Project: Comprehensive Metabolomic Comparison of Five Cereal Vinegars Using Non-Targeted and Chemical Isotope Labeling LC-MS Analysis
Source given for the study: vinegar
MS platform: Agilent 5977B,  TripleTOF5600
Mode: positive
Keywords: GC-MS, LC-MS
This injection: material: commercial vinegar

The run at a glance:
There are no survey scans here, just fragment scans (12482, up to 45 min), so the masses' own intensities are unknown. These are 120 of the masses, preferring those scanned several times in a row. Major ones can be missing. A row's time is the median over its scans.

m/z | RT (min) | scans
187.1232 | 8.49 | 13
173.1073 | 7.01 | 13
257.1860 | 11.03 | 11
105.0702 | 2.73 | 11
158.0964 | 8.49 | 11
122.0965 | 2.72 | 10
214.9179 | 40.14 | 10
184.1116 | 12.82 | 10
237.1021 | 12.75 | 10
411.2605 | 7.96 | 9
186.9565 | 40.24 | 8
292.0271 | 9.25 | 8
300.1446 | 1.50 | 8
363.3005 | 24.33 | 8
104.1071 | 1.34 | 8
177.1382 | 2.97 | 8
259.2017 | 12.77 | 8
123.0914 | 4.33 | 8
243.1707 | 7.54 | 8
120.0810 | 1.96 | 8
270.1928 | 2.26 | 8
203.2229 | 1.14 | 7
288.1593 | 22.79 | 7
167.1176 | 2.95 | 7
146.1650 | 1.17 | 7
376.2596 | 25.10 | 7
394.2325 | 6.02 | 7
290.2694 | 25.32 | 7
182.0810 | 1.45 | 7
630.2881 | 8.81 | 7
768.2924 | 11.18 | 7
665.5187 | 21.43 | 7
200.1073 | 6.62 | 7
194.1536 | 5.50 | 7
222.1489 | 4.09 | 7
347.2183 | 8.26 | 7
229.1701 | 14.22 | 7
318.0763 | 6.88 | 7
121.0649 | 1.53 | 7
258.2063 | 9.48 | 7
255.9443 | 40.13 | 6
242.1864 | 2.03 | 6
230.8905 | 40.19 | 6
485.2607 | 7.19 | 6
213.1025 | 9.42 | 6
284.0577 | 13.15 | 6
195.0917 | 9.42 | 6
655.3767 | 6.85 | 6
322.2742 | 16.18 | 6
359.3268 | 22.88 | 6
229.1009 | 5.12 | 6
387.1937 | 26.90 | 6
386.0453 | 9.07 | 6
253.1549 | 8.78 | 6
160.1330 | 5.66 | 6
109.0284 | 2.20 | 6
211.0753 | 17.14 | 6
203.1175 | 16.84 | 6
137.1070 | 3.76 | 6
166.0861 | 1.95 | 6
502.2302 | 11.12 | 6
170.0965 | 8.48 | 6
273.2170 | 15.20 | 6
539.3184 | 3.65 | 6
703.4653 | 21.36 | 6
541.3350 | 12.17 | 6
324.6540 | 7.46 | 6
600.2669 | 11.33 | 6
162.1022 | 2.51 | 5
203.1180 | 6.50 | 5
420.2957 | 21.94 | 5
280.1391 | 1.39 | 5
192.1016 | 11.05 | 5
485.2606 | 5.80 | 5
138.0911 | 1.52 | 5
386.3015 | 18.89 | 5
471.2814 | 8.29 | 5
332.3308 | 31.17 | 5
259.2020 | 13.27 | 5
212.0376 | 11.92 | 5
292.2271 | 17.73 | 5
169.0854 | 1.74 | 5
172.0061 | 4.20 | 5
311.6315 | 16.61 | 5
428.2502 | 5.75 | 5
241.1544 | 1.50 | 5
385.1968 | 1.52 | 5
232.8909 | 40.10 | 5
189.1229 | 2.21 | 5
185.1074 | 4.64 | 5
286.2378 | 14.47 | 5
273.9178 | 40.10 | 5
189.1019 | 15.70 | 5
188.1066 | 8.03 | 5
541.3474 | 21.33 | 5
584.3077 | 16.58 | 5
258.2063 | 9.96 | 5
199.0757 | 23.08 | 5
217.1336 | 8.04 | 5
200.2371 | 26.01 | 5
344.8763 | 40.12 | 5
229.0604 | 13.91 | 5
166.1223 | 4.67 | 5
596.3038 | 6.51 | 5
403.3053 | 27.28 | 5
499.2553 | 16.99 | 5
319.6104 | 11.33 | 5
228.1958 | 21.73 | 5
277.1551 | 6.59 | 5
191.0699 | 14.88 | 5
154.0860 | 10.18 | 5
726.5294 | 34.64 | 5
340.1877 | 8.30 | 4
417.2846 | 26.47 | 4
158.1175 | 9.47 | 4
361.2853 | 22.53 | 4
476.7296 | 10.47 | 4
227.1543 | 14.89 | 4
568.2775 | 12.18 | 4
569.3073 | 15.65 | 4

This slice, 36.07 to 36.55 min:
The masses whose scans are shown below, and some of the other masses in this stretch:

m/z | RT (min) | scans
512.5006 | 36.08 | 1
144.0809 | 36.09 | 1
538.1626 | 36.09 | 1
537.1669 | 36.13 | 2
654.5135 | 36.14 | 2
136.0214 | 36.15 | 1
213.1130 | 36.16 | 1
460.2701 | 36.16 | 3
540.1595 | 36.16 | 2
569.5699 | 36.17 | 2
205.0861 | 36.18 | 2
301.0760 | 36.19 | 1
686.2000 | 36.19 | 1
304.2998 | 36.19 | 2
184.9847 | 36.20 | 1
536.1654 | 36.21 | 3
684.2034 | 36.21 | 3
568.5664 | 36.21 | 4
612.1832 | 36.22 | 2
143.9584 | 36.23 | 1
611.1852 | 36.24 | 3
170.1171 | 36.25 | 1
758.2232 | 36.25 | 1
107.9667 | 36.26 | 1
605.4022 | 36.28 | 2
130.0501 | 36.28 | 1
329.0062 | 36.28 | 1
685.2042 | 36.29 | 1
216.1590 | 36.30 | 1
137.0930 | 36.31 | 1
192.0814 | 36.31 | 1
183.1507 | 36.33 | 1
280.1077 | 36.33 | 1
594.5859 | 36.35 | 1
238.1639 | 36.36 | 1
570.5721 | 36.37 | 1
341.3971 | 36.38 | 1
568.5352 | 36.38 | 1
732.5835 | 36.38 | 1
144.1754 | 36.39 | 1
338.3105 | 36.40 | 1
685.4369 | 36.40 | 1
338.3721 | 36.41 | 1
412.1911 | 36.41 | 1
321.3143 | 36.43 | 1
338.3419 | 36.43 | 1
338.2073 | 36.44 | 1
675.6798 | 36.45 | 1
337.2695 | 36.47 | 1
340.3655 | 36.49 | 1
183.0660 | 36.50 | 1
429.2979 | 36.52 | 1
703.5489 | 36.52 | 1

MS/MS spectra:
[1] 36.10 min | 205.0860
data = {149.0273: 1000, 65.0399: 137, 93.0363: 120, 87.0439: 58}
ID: C12H13O3+; most likely C12H12O3 as [M+H]+. No structure assigned. Much of the strong signal is not assigned to this ion.

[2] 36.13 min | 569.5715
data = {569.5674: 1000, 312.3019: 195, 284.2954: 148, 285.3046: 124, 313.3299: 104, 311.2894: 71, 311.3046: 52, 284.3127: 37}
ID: Best ion formula, uncertain: C36H74NO3+. What was isolated is the M+1 isotope of that ion. (p = 0.80)

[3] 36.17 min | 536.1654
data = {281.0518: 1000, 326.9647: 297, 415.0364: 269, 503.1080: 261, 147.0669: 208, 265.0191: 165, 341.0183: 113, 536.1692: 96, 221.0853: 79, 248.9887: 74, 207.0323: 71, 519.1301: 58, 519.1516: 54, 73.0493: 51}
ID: Reads as siloxane background ion. (p = 0.95)

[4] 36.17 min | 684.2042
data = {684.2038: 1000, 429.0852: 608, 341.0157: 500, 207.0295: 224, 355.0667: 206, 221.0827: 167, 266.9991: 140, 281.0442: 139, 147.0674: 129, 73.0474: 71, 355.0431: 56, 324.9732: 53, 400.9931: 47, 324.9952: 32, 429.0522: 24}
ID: Reads as siloxane background ion. (p = 0.95)

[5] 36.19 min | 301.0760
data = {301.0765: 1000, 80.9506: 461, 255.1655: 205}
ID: Best ion formula, uncertain: C18H15NaOP+. This ion alone may not settle the call.

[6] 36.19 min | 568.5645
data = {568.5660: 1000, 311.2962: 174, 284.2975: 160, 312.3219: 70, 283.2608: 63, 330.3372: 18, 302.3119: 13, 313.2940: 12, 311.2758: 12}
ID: The ion is C36H74NO3+. (p = 0.99). Class: Fatty Acyls.
Assigned peaks: 284.2975 C18H38NO+; 311.2962 C20H39O2+; 330.3372 C20H44NO2+; 568.5660 precursor

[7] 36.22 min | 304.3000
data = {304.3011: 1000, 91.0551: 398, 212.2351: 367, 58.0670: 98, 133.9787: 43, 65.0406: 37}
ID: Best ion formula, uncertain: C21H38N+. This spectrum alone may not be enough to confirm it.

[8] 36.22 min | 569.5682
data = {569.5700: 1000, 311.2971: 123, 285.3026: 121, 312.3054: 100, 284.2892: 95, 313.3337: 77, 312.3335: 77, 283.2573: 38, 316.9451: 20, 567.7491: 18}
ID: The ion is C36H74NO3+. (p = 0.95) Class: Fatty Acyls. What was isolated is the M+1 isotope of that ion.

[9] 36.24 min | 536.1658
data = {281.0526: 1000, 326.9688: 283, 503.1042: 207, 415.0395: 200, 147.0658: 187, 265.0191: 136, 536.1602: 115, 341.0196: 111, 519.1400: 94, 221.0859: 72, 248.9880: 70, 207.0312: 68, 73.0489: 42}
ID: Reads as siloxane background ion. (p = 0.95)

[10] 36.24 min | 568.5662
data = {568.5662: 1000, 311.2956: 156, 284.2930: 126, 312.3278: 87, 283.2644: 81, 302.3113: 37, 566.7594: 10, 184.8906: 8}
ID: The ion is C36H74NO3+. (p = 0.99). Class: Fatty Acyls.
Assigned peaks: 283.2644 C18H35O2+; 311.2956 C20H39O2+; 312.3278 C20H42NO+; 568.5662 precursor

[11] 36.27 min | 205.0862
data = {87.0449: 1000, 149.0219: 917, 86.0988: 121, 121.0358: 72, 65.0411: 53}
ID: C12H13O3+; most likely C12H12O3 as [M+H]+. No structure assigned.

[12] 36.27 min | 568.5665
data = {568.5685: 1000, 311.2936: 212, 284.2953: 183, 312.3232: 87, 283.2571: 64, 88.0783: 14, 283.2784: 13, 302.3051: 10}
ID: The ion is C36H74NO3+. (p = 0.99). Class: Fatty Acyls.
Assigned peaks: 284.2953 C18H38NO+; 302.3051 C18H40NO2+; 311.2936 C20H39O2+; 568.5685 precursor

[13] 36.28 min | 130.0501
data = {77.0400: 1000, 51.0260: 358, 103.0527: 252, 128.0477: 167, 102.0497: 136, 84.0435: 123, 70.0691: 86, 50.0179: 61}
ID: The ion is C5H8NO3+. Much of the strong signal is not assigned to this ion.

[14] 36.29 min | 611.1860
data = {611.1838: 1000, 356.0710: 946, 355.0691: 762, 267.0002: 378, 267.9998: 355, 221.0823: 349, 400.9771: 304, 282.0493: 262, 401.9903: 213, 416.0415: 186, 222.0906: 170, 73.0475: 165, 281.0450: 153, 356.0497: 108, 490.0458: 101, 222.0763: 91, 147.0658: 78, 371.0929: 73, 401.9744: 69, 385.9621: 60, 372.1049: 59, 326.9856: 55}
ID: Reads as siloxane background ion. (p = 0.95)

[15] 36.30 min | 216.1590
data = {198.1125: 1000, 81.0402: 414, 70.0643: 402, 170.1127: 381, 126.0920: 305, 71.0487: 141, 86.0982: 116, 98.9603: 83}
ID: Best ion formula, uncertain: C11H22NO3+.

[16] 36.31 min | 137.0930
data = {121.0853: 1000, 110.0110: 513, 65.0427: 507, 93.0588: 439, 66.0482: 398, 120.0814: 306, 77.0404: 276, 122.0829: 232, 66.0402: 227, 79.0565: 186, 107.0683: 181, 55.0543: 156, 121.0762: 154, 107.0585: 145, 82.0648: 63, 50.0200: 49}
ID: Small ions: 121.0762 C7H9N2+, 82.0648 C5H8N+, 55.0543 C4H7+. No formula scored well. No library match.

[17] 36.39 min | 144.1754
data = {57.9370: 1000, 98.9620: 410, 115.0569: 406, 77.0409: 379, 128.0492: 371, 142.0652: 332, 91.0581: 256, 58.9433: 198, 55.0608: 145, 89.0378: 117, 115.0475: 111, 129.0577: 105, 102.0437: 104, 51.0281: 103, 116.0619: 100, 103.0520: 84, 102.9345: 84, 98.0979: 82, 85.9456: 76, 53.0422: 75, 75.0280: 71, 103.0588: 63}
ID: No formula scored well. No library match.

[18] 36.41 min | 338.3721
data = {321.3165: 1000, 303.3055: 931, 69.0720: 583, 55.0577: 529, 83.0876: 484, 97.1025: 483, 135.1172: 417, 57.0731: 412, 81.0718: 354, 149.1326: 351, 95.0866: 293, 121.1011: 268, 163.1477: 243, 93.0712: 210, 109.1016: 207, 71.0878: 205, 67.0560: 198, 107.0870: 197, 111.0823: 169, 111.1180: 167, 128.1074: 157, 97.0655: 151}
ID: Small ions: 135.1172 C10H15+, 121.1011 C9H13+, 111.1180 C8H15+, 109.1016 C8H13+, 107.0870 C8H11+, 97.1025 C7H13+, 97.0655 C6H9O+, 95.0866 C7H11+, 93.0712 C7H9+. No formula scored well. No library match.

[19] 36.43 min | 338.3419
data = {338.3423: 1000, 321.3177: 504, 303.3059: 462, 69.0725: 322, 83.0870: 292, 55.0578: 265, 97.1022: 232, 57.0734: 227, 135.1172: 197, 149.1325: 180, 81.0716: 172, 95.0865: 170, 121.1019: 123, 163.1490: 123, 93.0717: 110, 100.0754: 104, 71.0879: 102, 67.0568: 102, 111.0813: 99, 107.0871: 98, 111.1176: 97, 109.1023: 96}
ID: The ion is C22H44NO+. (p = 1.00). Class: Fatty Acyls.
Assigned peaks: 95.0865 C7H11+; 97.1022 C7H13+; 100.0754 C5H10NO+; 109.1023 C8H13+; 111.0813 C7H11O+; 111.1176 C8H15+; 121.1019 C9H13+; 135.1172 C10H15+; 149.1325 C11H17+; 163.1490 C12H19+; 303.3059 C22H39+ loss of H2O + NH3; 321.3177 C22H41O+ loss of NH3; 338.3423 precursor

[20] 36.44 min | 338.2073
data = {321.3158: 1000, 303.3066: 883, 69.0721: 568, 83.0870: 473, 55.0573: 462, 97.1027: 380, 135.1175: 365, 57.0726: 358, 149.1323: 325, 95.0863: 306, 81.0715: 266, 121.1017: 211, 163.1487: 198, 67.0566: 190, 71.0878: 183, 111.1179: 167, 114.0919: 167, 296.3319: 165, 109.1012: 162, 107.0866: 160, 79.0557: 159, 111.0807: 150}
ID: Small ions: 163.1487 C12H19+, 149.1323 C11H17+, 135.1175 C10H15+, 121.1017 C9H13+, 111.1179 C8H15+, 109.1012 C8H13+, 107.0866 C8H11+, 95.0863 C7H11+. No formula scored well. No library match.

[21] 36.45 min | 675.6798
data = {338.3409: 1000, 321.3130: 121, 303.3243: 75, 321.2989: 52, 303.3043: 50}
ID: The ion is C44H87N2O2+. (p = 0.98). Class: Fatty Acyls.
Assigned peaks: 303.3043 C22H39+; 338.3409 C22H44NO+

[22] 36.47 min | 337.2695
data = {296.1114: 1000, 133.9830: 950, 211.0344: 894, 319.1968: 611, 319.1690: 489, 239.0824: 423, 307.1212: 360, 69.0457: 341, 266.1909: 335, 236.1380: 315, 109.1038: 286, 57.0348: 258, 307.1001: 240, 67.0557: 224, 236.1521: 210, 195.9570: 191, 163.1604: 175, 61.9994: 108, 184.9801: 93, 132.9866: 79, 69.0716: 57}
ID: Small ions: 69.0457 C3H5N2+, 57.0348 C3H5O+. No formula scored well. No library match.

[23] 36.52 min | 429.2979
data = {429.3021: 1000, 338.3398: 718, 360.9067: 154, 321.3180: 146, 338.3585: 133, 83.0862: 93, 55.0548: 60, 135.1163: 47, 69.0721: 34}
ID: Small ions: 83.0862 C6H11+, 55.0548 C4H7+. No formula scored well. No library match.

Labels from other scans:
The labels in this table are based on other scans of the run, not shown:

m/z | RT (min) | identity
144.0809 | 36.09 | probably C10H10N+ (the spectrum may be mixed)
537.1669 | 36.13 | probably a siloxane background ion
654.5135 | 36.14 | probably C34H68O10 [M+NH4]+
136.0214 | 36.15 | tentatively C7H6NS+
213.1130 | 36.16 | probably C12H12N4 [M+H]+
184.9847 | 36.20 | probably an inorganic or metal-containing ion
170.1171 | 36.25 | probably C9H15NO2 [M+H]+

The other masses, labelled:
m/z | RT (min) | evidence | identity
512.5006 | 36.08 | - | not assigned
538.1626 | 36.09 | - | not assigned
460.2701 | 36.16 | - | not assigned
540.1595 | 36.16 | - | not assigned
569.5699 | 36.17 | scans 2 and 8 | perhaps an isotope peak of C36H74NO3+
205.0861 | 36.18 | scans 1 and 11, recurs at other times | probably C12H12O3 [M+H]+ (the spectrum may be mixed) (perhaps background, or a peak's tail)
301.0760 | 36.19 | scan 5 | tentatively C18H15NaOP+
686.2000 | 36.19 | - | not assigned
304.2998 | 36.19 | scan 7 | tentatively C21H38N+
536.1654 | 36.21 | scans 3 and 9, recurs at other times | probably a siloxane background ion (perhaps background, or a peak's tail)
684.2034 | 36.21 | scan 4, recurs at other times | probably a siloxane background ion (perhaps background, or a peak's tail)
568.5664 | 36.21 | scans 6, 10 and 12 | C36H74NO3+
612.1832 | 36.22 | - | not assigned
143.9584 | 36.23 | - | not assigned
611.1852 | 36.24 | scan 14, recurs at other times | probably a siloxane background ion (perhaps background, or a peak's tail)
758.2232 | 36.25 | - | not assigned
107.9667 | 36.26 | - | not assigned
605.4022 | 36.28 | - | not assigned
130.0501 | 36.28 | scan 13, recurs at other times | probably C5H8NO3+ (the spectrum may be mixed) (perhaps background, or a peak's tail)
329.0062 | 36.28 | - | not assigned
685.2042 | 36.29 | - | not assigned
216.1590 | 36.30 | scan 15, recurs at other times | tentatively C11H22NO3+ (perhaps background, or a peak's tail)
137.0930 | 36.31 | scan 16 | not assigned
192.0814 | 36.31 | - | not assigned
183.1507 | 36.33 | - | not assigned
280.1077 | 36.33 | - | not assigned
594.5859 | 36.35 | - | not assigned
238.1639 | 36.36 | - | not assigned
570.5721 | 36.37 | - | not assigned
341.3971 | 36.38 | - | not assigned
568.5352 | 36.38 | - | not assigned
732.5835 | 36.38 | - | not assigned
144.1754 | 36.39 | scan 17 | not assigned
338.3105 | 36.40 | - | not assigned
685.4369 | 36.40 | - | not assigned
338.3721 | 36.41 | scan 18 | not assigned
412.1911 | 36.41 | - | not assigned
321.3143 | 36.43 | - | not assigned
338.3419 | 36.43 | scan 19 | C22H44NO+
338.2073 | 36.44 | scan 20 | not assigned
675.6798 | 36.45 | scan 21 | C44H87N2O2+
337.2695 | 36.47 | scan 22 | not assigned
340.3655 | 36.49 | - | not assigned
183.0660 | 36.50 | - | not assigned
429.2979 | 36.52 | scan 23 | not assigned
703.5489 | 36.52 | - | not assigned